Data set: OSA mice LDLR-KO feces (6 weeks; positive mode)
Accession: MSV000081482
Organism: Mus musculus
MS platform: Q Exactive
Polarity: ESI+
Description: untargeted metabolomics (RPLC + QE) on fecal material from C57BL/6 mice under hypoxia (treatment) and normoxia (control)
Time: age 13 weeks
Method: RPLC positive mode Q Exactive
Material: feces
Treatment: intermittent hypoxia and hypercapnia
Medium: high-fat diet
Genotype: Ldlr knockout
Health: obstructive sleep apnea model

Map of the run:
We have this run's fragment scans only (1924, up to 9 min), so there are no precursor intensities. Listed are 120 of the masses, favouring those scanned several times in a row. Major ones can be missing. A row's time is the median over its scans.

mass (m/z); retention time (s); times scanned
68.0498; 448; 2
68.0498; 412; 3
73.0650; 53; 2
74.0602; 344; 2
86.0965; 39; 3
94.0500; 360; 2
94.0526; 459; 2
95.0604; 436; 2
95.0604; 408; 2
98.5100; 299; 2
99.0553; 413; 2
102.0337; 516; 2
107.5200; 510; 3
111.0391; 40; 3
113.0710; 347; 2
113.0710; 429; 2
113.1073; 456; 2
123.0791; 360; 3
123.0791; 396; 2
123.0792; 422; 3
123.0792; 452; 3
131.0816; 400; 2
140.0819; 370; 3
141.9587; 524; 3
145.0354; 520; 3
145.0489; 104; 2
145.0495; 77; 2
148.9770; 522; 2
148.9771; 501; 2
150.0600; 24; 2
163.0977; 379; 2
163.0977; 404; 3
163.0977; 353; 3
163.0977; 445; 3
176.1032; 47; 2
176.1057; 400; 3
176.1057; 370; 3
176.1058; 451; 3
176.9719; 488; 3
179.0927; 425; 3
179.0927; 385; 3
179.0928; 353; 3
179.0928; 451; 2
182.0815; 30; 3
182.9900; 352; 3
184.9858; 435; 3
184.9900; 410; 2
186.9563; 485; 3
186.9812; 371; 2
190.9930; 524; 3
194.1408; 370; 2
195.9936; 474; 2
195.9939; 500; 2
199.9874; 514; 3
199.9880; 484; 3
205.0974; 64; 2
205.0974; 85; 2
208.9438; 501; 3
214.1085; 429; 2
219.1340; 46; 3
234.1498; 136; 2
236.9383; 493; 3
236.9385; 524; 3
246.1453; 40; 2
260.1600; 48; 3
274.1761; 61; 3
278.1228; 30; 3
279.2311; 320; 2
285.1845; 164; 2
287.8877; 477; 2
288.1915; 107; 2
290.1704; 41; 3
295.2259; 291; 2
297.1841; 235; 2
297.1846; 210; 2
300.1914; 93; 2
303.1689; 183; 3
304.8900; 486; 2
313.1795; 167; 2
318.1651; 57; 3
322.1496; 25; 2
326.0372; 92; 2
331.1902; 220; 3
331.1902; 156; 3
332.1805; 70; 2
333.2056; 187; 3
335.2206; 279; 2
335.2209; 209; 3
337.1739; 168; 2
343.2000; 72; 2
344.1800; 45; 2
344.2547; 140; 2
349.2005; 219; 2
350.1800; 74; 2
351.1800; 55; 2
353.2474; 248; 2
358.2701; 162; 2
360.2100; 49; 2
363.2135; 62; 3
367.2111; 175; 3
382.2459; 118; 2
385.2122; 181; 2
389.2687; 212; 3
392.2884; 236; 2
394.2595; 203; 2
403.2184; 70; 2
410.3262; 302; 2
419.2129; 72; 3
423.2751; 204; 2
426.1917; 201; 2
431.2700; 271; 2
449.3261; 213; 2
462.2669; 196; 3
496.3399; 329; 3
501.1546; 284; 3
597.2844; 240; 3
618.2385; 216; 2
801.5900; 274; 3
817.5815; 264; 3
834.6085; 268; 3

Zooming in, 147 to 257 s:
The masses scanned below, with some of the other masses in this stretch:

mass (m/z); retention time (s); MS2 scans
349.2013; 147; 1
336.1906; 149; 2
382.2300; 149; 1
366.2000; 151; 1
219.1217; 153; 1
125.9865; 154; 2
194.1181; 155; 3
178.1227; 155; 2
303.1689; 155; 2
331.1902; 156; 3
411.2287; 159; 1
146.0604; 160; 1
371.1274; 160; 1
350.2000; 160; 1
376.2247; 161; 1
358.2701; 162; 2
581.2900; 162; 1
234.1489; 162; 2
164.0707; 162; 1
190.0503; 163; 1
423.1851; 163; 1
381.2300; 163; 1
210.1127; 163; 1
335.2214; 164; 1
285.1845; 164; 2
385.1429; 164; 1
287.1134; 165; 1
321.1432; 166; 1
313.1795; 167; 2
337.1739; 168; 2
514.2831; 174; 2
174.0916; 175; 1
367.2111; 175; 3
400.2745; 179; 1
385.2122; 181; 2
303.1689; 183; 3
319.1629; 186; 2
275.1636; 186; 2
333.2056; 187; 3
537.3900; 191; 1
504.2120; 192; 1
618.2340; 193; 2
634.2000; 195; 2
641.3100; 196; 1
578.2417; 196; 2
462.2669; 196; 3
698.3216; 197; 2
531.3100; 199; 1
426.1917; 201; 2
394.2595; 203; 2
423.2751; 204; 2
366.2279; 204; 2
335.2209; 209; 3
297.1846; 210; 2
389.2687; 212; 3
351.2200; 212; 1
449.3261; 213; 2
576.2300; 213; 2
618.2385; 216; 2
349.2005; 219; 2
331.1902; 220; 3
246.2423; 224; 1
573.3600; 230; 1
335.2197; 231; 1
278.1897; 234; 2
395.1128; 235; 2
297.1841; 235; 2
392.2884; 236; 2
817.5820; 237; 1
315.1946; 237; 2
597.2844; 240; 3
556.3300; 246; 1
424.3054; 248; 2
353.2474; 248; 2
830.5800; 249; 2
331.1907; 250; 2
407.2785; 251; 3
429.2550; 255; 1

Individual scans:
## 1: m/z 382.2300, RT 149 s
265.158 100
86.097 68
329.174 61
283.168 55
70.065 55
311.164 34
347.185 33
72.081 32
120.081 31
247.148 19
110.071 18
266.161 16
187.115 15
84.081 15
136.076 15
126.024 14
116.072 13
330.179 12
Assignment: Best ion formula, uncertain: C19H32N3O5+. This ion alone may not settle the call. (p = 0.50).
Peak assignments: m/z 136.076 C8H10NO+ | m/z 120.081 C8H10N+ | m/z 110.071 C5H8N3+ | m/z 86.097 C5H12N+ | m/z 84.081 C5H10N+ | m/z 72.081 C4H10N+ | m/z 70.065 C4H8N+

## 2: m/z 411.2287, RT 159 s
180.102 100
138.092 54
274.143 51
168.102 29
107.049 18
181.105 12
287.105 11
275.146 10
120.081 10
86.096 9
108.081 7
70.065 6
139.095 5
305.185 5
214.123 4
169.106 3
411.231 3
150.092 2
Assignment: Ion C24H31N2O4+, likely [M+H]+ of C24H30N2O4; structure open. (p = 0.87).
Peak assignments: m/z 411.231 C24H31N2O4+ (precursor) | m/z 305.185 C17H25N2O3+ | m/z 287.105 C15H15N2O4+ | m/z 274.143 C16H20NO3+ | m/z 214.123 C14H16NO+ | m/z 180.102 C10H14NO2+ | m/z 168.102 C9H14NO2+ | m/z 138.092 C8H12NO+ | m/z 120.081 C8H10N+ | m/z 108.081 C7H10N+ | m/z 107.049 C7H7O+ | m/z 86.096 C5H12N+ | m/z 70.065 C4H8N+

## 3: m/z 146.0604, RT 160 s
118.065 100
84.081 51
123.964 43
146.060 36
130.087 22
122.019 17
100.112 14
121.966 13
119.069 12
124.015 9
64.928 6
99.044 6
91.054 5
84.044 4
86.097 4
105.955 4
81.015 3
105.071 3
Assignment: Ion formula C9H8NO+; adduct and structure open. Much of the strong signal is not assigned to this ion.

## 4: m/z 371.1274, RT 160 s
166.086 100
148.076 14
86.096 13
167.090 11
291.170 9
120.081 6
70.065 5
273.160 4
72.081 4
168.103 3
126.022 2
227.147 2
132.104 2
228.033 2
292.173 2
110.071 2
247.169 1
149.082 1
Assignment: Fragments with one fitting formula: 120.081 C8H10N+, 86.096 C5H12N+, 70.065 C4H8N+. Ranked ion formulas (unconfirmed): C16H23N2O6S+ 0.26.

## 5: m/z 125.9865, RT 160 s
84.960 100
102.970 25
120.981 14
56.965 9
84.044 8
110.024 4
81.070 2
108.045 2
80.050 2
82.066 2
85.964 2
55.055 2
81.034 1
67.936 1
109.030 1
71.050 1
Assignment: Reads as calcium adduct ion (CaC3H4NO2+). (p = 0.65)

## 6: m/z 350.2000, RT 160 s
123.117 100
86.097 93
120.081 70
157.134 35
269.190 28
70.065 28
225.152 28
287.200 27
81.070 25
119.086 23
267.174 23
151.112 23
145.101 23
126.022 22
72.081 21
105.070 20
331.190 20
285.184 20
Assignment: Fragments with one fitting formula: 145.101 C11H13+, 123.117 C9H15+, 120.081 C8H10N+, 119.086 C9H11+, 105.070 C8H9+, 86.097 C5H12N+, 81.070 C6H9+, 72.081 C4H10N+, 70.065 C4H8N+. Often a marker: 120.081 (phenylalanine immonium), 86.097 (leucine or isoleucine immonium), 70.065 (proline immonium); isomers are possible.

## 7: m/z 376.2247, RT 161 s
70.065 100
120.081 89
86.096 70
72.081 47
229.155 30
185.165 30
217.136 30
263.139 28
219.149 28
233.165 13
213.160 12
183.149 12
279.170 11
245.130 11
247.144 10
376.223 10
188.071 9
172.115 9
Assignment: Ion C20H30N3O4+, likely [M+H]+ of C20H29N3O4; structure open. (p = 0.71).
Peak assignments: m/z 376.223 C20H30N3O4+ (precursor) | m/z 279.170 C15H23N2O3+ (loss of C5H7NO) | m/z 263.139 C14H19N2O3+ | m/z 247.144 C14H19N2O2+ | m/z 245.130 C14H17N2O2+ | m/z 233.165 C14H21N2O+ | m/z 229.155 C11H21N2O3+ | m/z 219.149 C13H19N2O+ | m/z 213.160 C11H21N2O2+ | m/z 188.071 C11H10NO2+ | m/z 185.165 C10H21N2O+ | m/z 183.149 C10H19N2O+ | m/z 120.081 C8H10N+ | m/z 86.096 C5H12N+ | m/z 72.081 C4H10N+ | m/z 70.065 C4H8N+

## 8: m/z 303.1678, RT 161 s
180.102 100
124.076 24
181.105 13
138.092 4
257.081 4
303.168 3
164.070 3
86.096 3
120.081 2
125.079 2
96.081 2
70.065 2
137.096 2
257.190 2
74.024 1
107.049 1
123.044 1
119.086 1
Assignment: Best ion formula, uncertain: C17H23N2O3+. (p = 0.53).
Peak assignments: m/z 303.168 C17H23N2O3+ (precursor) | m/z 180.102 C10H14NO2+ | m/z 124.076 C7H10NO+

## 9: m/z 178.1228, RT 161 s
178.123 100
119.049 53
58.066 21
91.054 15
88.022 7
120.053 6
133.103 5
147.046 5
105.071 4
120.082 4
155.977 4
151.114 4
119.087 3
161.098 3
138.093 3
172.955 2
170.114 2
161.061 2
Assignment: Ion formula C11H16NO+; adduct and structure open. A better scan would help confirm this. (p = 0.97).
Possible structures for C11H16NO [M]+ (probability): trimethyl(phenacyl)azanium, C[N+](C)(C)CC(=O)c1ccccc1 (7%) | (2-formylphenyl)methyl-trimethylazanium, C[N+](C)(C)Cc1ccccc1C=O (3%) | something else (90%)
Peak assignments: m/z 178.123 C11H16NO+ (precursor) | m/z 119.049 C8H7O+ (loss of C3H9N) | m/z 105.071 C8H9+ (loss of C3H7NO) | m/z 91.054 C7H7+ (loss of C4H9NO) | m/z 58.066 C3H8N+

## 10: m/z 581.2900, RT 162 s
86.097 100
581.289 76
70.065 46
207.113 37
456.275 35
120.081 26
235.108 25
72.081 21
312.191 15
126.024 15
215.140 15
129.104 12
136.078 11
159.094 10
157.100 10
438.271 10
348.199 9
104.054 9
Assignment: Fragments with one fitting formula: 120.081 C8H10N+, 86.097 C5H12N+, 72.081 C4H10N+, 70.065 C4H8N+. Often a marker: 120.081 (phenylalanine immonium), 86.097 (leucine or isoleucine immonium), 70.065 (proline immonium); isomers are possible.

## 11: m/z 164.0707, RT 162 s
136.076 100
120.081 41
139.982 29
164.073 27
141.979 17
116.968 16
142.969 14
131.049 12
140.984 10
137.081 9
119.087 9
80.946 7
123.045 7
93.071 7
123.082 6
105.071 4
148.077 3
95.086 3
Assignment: [M+H-H2O]+ of C9H11NO3; a weak lead is Tyrosine, NC(Cc1ccc(O)cc1)C(=O)O or something close to it. (p = 0.56).
Possible structures for C9H11NO3 [M+H-H2O]+ (probability): Tyrosine, NC(Cc1ccc(O)cc1)C(=O)O (7%) | 3-Hydroxyphenylalanine, NC(Cc1cccc(O)c1)C(=O)O (3%) | something else (90%)
Peak assignments: m/z 136.076 C8H10NO+ (loss of CO) | m/z 120.081 C8H10N+ (loss of CO2) | m/z 93.071 C7H9+ (loss of C2HNO2)

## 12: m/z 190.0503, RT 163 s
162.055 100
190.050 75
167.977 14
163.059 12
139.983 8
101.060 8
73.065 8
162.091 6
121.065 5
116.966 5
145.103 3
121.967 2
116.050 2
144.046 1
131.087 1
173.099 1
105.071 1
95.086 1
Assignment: Ion C10H8NO3+, likely [M+H]+ of C10H7NO3; structure open. A better scan would help confirm this. (p = 0.84).
Peak assignments: m/z 190.050 C10H8NO3+ (precursor) | m/z 162.055 C9H8NO2+ (loss of CO)

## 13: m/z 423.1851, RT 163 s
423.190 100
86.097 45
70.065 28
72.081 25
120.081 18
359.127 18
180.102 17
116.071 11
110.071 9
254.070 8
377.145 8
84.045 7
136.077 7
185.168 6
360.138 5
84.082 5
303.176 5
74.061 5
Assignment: Mass differences fit C2H6O to 377.145. Fragments with one fitting formula: 120.081 C8H10N+, 116.071 C5H10NO2+, 86.097 C5H12N+, 84.082 C5H10N+, 84.045 C4H6NO+, 74.061 C3H8NO+, 72.081 C4H10N+, 70.065 C4H8N+. Often a marker: 120.081 (phenylalanine immonium), 86.097 (leucine or isoleucine immonium), 84.045 (glutamate or glutamine fragment); isomers are possible.

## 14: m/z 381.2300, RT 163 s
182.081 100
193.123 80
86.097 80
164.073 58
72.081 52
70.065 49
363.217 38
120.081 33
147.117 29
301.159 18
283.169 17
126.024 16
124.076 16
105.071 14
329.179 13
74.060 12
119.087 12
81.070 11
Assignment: Fragments with one fitting formula: 147.117 C11H15+, 120.081 C8H10N+, 105.071 C8H9+, 86.097 C5H12N+, 81.070 C6H9+, 74.060 C3H8NO+, 72.081 C4H10N+, 70.065 C4H8N+. Often a marker: 120.081 (phenylalanine immonium), 86.097 (leucine or isoleucine immonium), 70.065 (proline immonium); isomers are possible.

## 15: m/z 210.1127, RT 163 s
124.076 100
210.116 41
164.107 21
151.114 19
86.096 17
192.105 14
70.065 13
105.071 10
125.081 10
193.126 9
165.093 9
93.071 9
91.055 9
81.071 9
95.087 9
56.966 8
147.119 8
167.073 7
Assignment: Ion C11H16NO3+, likely [M+H]+ of C11H15NO3; structure open. (p = 0.80).
Peak assignments: m/z 164.107 C10H14NO+ (loss of CH2O2) | m/z 124.076 C7H10NO+ (loss of C4H6O2) | m/z 95.087 C7H11+ | m/z 93.071 C7H9+ | m/z 91.055 C7H7+ | m/z 86.096 C5H12N+ | m/z 81.071 C6H9+ | m/z 70.065 C4H8N+

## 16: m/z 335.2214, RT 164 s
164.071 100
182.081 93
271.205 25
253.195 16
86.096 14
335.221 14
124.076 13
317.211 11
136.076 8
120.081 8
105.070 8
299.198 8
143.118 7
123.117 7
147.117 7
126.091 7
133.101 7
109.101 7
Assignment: Mass differences fit H2O to 317.211, CH2O2 + H2O to 271.205. Fragments with one fitting formula: 147.117 C11H15+, 133.101 C10H13+, 123.117 C9H15+, 120.081 C8H10N+, 109.101 C8H13+, 105.070 C8H9+, 86.096 C5H12N+.

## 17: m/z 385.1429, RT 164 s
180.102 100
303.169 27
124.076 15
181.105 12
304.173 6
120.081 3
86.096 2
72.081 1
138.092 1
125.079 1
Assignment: Ranked ion formulas (unconfirmed): C17H25N2O6S+ 0.20.

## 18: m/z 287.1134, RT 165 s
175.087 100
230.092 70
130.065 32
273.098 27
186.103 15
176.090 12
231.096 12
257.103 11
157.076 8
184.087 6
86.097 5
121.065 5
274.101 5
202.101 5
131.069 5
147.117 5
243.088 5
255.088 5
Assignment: Best ion formula, uncertain: C14H15N4O3+. (p = 0.88).
Peak assignments: m/z 273.098 C13H13N4O3+ (loss of CH2) | m/z 257.103 C13H13N4O2+ (loss of CH2O) | m/z 255.088 C13H11N4O2+ (loss of CH4O) | m/z 243.088 C12H11N4O2+ (loss of C2H4O) | m/z 230.092 C12H12N3O2+ (loss of C2H3NO) | m/z 186.103 C11H12N3+ | m/z 184.087 C11H10N3+ | m/z 175.087 C10H11N2O+ | m/z 157.076 C10H9N2+ | m/z 147.117 C11H15+ | m/z 130.065 C9H8N+ | m/z 121.065 C8H9O+

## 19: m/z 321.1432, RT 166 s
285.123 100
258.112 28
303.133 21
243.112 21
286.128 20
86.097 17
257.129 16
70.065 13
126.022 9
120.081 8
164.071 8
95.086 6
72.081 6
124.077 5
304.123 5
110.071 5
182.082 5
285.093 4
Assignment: Ion C16H21N2O5+, likely [M+H]+ of C16H20N2O5; structure open. (p = 0.85).
Peak assignments: m/z 303.133 C16H19N2O4+ (loss of H2O) | m/z 285.123 C16H17N2O3+ (loss of 2 H2O) | m/z 258.112 C15H16NO3+ (loss of CH5NO2) | m/z 257.129 C15H17N2O2+ (loss of CH2O2 + H2O) | m/z 243.112 C14H15N2O2+ (loss of C2H6O3) | m/z 182.082 C9H12NO3+ | m/z 164.071 C9H10NO2+ | m/z 120.081 C8H10N+ | m/z 95.086 C7H11+ | m/z 86.097 C5H12N+ | m/z 72.081 C4H10N+ | m/z 70.065 C4H8N+

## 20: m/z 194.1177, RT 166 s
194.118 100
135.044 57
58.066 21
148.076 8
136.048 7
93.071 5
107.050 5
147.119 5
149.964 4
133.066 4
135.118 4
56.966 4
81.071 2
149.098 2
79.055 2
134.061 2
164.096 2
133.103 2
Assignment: Ion C11H16NO2+, likely [M+H]+ of C11H15NO2; structure open. (p = 0.82).
Possible structures (probability): 2-[[ethyl(methyl)amino]methyl]benzoic acid, CCN(C)Cc1ccccc1C(=O)O as [M+H]+ (6%) | (3-carboxyphenyl)methyl-trimethylazanium, C[N+](C)(C)Cc1cccc(C(=O)O)c1 as [M]+ (4%) | (4-carboxyphenyl)methyl-trimethylazanium, C[N+](C)(C)Cc1ccc(C(=O)O)cc1 as [M]+ (4%) | something else (86%)
Peak assignments: m/z 194.118 C11H16NO2+ (precursor) | m/z 148.076 C9H10NO+ (loss of C2H6O) | m/z 135.044 C8H7O2+ (loss of C3H9N) | m/z 107.050 C7H7O+ (loss of C4H9NO) | m/z 93.071 C7H9+ | m/z 81.071 C6H9+ | m/z 58.066 C3H8N+

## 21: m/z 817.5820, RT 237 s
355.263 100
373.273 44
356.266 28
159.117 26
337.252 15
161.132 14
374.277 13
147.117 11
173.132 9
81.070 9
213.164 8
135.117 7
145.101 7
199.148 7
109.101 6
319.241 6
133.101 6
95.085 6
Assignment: Ion formula C48H81O10+; adduct and structure open. (p = 1.00). Likely class: Steroids and steroid derivatives.
Peak assignments: m/z 373.273 C24H37O3+ | m/z 355.263 C24H35O2+ | m/z 337.252 C24H33O+ | m/z 319.241 C24H31+ | m/z 213.164 C16H21+ | m/z 199.148 C15H19+ | m/z 173.132 C13H17+ | m/z 161.132 C12H17+ | m/z 159.117 C12H15+ | m/z 147.117 C11H15+ | m/z 145.101 C11H13+ | m/z 135.117 C10H15+ | m/z 133.101 C10H13+ | m/z 109.101 C8H13+ | m/z 95.085 C7H11+ | m/z 81.070 C6H9+

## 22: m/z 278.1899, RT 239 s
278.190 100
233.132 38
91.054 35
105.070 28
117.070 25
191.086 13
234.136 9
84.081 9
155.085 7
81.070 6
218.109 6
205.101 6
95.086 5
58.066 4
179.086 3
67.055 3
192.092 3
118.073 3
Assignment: [M+H]+, C20H23N, CN(C)CCC=C1c2ccccc2CCc2ccccc21, Amitriptyline [level 2].
Peak assignments: m/z 278.190 C20H24N+ (precursor) | m/z 233.132 C18H17+ (loss of C2H7N) | m/z 205.101 C16H13+ (loss of C4H11N) | m/z 191.086 C15H11+ (loss of C5H13N) | m/z 179.086 C14H11+ (loss of C6H13N) | m/z 155.085 C12H11+ | m/z 117.070 C9H9+ | m/z 105.070 C8H9+ | m/z 91.054 C7H7+ benzyl/tropylium | m/z 84.081 C5H10N+ | m/z 58.066 C3H8N+ dimethyliminium

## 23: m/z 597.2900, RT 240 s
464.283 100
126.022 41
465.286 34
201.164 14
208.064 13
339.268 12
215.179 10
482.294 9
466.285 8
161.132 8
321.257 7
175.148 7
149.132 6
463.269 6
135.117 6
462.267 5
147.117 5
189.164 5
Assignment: Taurochenodeoxycholic acid 3-sulfate, CC(CCC(=O)NCCS(=O)(=O)O)C1CCC2C3C(O)CC4CC(OS(=O)(=O)O)CCC4(C)C3CCC12C or a close isomer (C26H45NO9S2, [M+NH4]+). (p = 0.91). Likely class: Steroids and steroid derivatives.
Possible structures for C26H45NO9S2 [M+NH4]+ (probability): Taurochenodeoxycholic acid 3-sulfate, CC(CCC(=O)NCCS(=O)(=O)O)C1CCC2C3C(O)CC4CC(OS(=O)(=O)O)CCC4(C)C3CCC12C (38%) | Taurochenodeoxycholic acid 7-sulfate, CC(CCC(=O)NCCS(=O)(=O)O)C1CCC2C3C(OS(=O)(=O)O)CC4CC(O)CCC4(C)C3CCC12C (12%) | taurodeoxycholic acid 3-sulfate, CC(CCC(=O)NCCS(=O)(=O)O)C1CCC2C3CCC4CC(OS(=O)(=O)O)CCC4(C)C3CC(O)C12C (9%) | something else (41%)
Peak assignments: m/z 482.294 C23H48NO5S2+ | m/z 462.267 C22H40NO9+ | m/z 339.268 C24H35O+ | m/z 215.179 C16H23+ | m/z 208.064 C7H14NO4S+ | m/z 201.164 C15H21+ | m/z 189.164 C14H21+ | m/z 175.148 C13H19+ | m/z 161.132 C12H17+ | m/z 149.132 C11H17+ | m/z 147.117 C11H15+ | m/z 135.117 C10H15+ | m/z 126.022 C2H8NO3S+

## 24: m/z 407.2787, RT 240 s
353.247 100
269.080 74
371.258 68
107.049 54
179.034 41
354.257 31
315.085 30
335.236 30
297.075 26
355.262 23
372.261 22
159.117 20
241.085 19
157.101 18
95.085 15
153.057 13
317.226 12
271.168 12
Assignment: Ion formula C24H39O5+; adduct and structure open. (p = 0.95).
Peak assignments: m/z 371.258 C24H35O3+ (loss of 2 H2O) | m/z 353.247 C24H33O2+ (loss of 3 H2O) | m/z 335.236 C24H31O+ | m/z 317.226 C24H29+ | m/z 179.034 C9H7O4+ | m/z 159.117 C12H15+ | m/z 157.101 C12H13+ | m/z 107.049 C7H7O+ | m/z 95.085 C7H11+

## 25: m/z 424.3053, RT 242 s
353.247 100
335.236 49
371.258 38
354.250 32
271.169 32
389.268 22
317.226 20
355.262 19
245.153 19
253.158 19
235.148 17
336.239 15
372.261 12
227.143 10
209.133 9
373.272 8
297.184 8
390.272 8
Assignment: Tentatively 7-Ketodeoxycholic acid, CC(CCC(=O)O)C1CCC2C3C(=O)CC4CC(O)CCC4(C)C3CC(O)C12C (C24H38O5, [M+NH4]+). (p = 0.66). Likely class: Steroids and steroid derivatives.
Possible structures for C24H38O5 [M+NH4]+ (probability): 7-Ketodeoxycholic acid, CC(CCC(=O)O)C1CCC2C3C(=O)CC4CC(O)CCC4(C)C3CC(O)C12C (66%) | something else (34%)
Peak assignments: m/z 389.268 C24H37O4+ (loss of H2O + NH3) | m/z 371.258 C24H35O3+ (loss of 2 H2O + NH3) | m/z 353.247 C24H33O2+ | m/z 335.236 C24H31O+ | m/z 227.143 C16H19O+ | m/z 209.133 C16H17+

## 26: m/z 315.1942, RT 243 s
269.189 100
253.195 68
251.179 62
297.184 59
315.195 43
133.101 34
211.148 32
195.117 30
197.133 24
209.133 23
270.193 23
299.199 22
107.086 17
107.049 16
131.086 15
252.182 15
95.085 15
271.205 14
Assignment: Ion formula C20H27O3+; adduct and structure open. (p = 1.00). Likely class: Prenol lipids.
Peak assignments: m/z 315.195 C20H27O3+ (precursor) | m/z 297.184 C20H25O2+ (loss of H2O) | m/z 271.205 C19H27O+ (loss of CO2) | m/z 269.189 C19H25O+ (loss of CH2O2) | m/z 253.195 C19H25+ (loss of CH2O3) | m/z 251.179 C19H23+ (loss of CH2O2 + H2O) | m/z 211.148 C16H19+ | m/z 209.133 C16H17+ | m/z 197.133 C15H17+ | m/z 195.117 C15H15+ | m/z 133.101 C10H13+ | m/z 131.086 C10H11+ | m/z 107.086 C8H11+ | m/z 107.049 C7H7O+ | m/z 95.085 C7H11+

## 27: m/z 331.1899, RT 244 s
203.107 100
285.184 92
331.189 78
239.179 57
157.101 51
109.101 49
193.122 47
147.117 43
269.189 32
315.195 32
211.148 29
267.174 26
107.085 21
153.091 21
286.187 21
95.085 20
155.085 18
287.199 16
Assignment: Ion C20H27O4+, likely [M+H]+ of C20H26O4; structure open. (p = 0.73).
Possible structures for C20H26O4 [M+H]+ (probability): CC(C(=O)O)c1ccc2c(c1)CCC1C(C)(C(=O)O)CCCC21C (18%) | 15-Hydroxy-7-oxodehydroabietic acid, CC(C)(O)c1ccc2c(c1)C(=O)CC1C(C)(C(=O)O)CCCC21C (5%) | something else (77%)
Peak assignments: m/z 331.189 C20H27O4+ (precursor) | m/z 287.199 C19H27O2+ (loss of CO2) | m/z 285.184 C19H25O2+ (loss of CH2O2) | m/z 269.189 C19H25O+ (loss of CH2O3) | m/z 267.174 C19H23O+ (loss of CH2O2 + H2O) | m/z 239.179 C18H23+ (loss of C2H4O4) | m/z 211.148 C16H19+ | m/z 203.107 C13H15O2+ | m/z 193.122 C12H17O2+ | m/z 157.101 C12H13+ | m/z 155.085 C12H11+ | m/z 153.091 C9H13O2+ | m/z 147.117 C11H15+ | m/z 109.101 C8H13+ | m/z 107.085 C8H11+ | m/z 95.085 C7H11+

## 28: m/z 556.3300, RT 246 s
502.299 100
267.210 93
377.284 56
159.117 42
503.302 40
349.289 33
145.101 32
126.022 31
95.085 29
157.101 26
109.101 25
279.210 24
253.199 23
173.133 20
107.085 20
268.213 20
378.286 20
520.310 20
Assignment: Ion C29H50NO7S+, likely [M+H]+ of C29H49NO7S; structure open. (p = 0.86).
Peak assignments: m/z 520.310 C29H46NO5S+ (loss of 2 H2O) | m/z 502.299 C29H44NO4S+ (loss of 3 H2O) | m/z 377.284 C27H37O+ | m/z 349.289 C26H37+ | m/z 279.210 C21H27+ | m/z 267.210 C20H27+ | m/z 253.199 C16H29S+ | m/z 173.133 C13H17+ | m/z 159.117 C12H15+ | m/z 157.101 C12H13+ | m/z 145.101 C11H13+ | m/z 126.022 C2H8NO3S+ | m/z 109.101 C8H13+ | m/z 107.085 C8H11+ | m/z 95.085 C7H11+

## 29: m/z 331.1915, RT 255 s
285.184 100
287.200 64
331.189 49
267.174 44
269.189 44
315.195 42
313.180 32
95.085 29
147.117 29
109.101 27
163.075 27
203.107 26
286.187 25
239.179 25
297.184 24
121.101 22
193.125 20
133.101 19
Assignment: Ion formula C20H27O4+; adduct and structure open. (p = 1.00).
Peak assignments: m/z 331.189 C20H27O4+ (precursor) | m/z 313.180 C20H25O3+ (loss of H2O) | m/z 287.200 C19H27O2+ (loss of CO2) | m/z 285.184 C19H25O2+ (loss of CH2O2) | m/z 269.189 C19H25O+ (loss of CH2O3) | m/z 267.174 C19H23O+ (loss of CH2O2 + H2O) | m/z 239.179 C18H23+ (loss of C2H4O4) | m/z 203.107 C13H15O2+ | m/z 163.075 C10H11O2+ | m/z 147.117 C11H15+ | m/z 133.101 C10H13+ | m/z 121.101 C9H13+ | m/z 109.101 C8H13+ | m/z 95.085 C7H11+

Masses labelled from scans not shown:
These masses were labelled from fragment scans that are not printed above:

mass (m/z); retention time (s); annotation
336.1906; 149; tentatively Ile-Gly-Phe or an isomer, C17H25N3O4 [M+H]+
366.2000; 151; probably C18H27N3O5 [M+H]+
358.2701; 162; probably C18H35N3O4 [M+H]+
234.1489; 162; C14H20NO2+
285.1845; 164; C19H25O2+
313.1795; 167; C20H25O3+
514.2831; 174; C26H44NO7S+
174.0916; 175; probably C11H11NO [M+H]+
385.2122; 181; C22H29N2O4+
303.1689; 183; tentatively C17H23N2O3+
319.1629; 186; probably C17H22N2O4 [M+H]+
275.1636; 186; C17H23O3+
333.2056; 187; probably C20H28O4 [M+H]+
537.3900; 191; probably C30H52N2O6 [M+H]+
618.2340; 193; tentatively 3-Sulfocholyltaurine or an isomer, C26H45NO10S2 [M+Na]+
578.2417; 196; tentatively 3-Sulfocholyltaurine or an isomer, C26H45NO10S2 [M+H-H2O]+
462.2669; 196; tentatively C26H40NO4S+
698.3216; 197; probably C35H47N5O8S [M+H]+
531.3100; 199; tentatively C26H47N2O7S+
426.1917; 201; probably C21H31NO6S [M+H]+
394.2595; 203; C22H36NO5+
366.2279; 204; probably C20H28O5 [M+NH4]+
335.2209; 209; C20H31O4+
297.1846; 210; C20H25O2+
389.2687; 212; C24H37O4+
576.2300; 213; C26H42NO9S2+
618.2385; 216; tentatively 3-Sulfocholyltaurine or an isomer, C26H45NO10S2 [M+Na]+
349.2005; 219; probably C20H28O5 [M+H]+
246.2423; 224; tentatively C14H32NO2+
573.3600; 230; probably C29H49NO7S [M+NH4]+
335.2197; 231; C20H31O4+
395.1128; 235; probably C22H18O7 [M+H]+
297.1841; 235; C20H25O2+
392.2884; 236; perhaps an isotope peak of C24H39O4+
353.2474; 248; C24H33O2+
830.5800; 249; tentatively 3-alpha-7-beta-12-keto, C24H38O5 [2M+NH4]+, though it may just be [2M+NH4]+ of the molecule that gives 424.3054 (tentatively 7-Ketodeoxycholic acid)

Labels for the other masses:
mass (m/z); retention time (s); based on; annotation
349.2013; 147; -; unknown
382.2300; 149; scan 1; tentatively C19H32N3O5+
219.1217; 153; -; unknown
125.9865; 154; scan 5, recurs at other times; probably a calcium adduct ion (perhaps background, or a peak's tail)
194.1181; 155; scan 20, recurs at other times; probably C11H15NO2 [M+H]+ (perhaps background, or a peak's tail)
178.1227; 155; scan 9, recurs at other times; probably C11H16NO+ (perhaps background, or a peak's tail)
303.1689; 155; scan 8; tentatively C17H23N2O3+
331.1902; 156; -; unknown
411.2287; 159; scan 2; probably C24H30N2O4 [M+H]+
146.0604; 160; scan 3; probably C9H8NO+ (the spectrum may be mixed)
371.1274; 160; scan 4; unknown
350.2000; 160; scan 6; unknown
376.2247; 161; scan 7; probably C20H29N3O4 [M+H]+
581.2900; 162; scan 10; unknown
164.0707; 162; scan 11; tentatively Tyrosine or an isomer, C9H11NO3 [M+H-H2O]+
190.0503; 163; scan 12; probably C10H7NO3 [M+H]+
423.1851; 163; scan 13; unknown
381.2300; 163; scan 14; unknown
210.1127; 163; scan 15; probably C11H15NO3 [M+H]+
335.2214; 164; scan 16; unknown
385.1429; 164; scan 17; unknown
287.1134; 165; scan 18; tentatively C14H15N4O3+
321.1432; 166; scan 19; probably C16H20N2O5 [M+H]+
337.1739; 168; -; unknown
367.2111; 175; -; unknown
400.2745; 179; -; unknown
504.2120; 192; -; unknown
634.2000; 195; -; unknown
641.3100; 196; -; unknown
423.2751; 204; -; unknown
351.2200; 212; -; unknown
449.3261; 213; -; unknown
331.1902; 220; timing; probably [M+H-H2O]+ of the molecule that gives 349.2005 (C20H28O5)
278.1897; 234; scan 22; putatively Amitriptyline, C20H23N [M+H]+
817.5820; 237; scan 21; C48H81O10+
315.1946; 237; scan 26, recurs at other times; C20H27O3+ (perhaps background, or a peak's tail)
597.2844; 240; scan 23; Taurochenodeoxycholic acid 3-sulfate or an isomer, C26H45NO9S2 [M+NH4]+
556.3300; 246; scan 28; probably C29H49NO7S [M+H]+
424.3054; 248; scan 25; tentatively 7-Ketodeoxycholic acid, C24H38O5 [M+NH4]+
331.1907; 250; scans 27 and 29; probably C20H26O4 [M+H]+
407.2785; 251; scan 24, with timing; probably [M+H]+ of the molecule that gives 424.3054 (tentatively 7-Ketodeoxycholic acid)
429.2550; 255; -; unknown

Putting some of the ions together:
- At 219 s, 2 masses probably come from one molecule, C20H28O5: 349.2005 [M+H]+ and 331.1902 [M+H-H2O]+.
- At 248 s, 2 masses probably come from one molecule, tentatively 7-Ketodeoxycholic acid (C24H38O5): 424.3054 [M+NH4]+ and 407.2785 [M+H]+.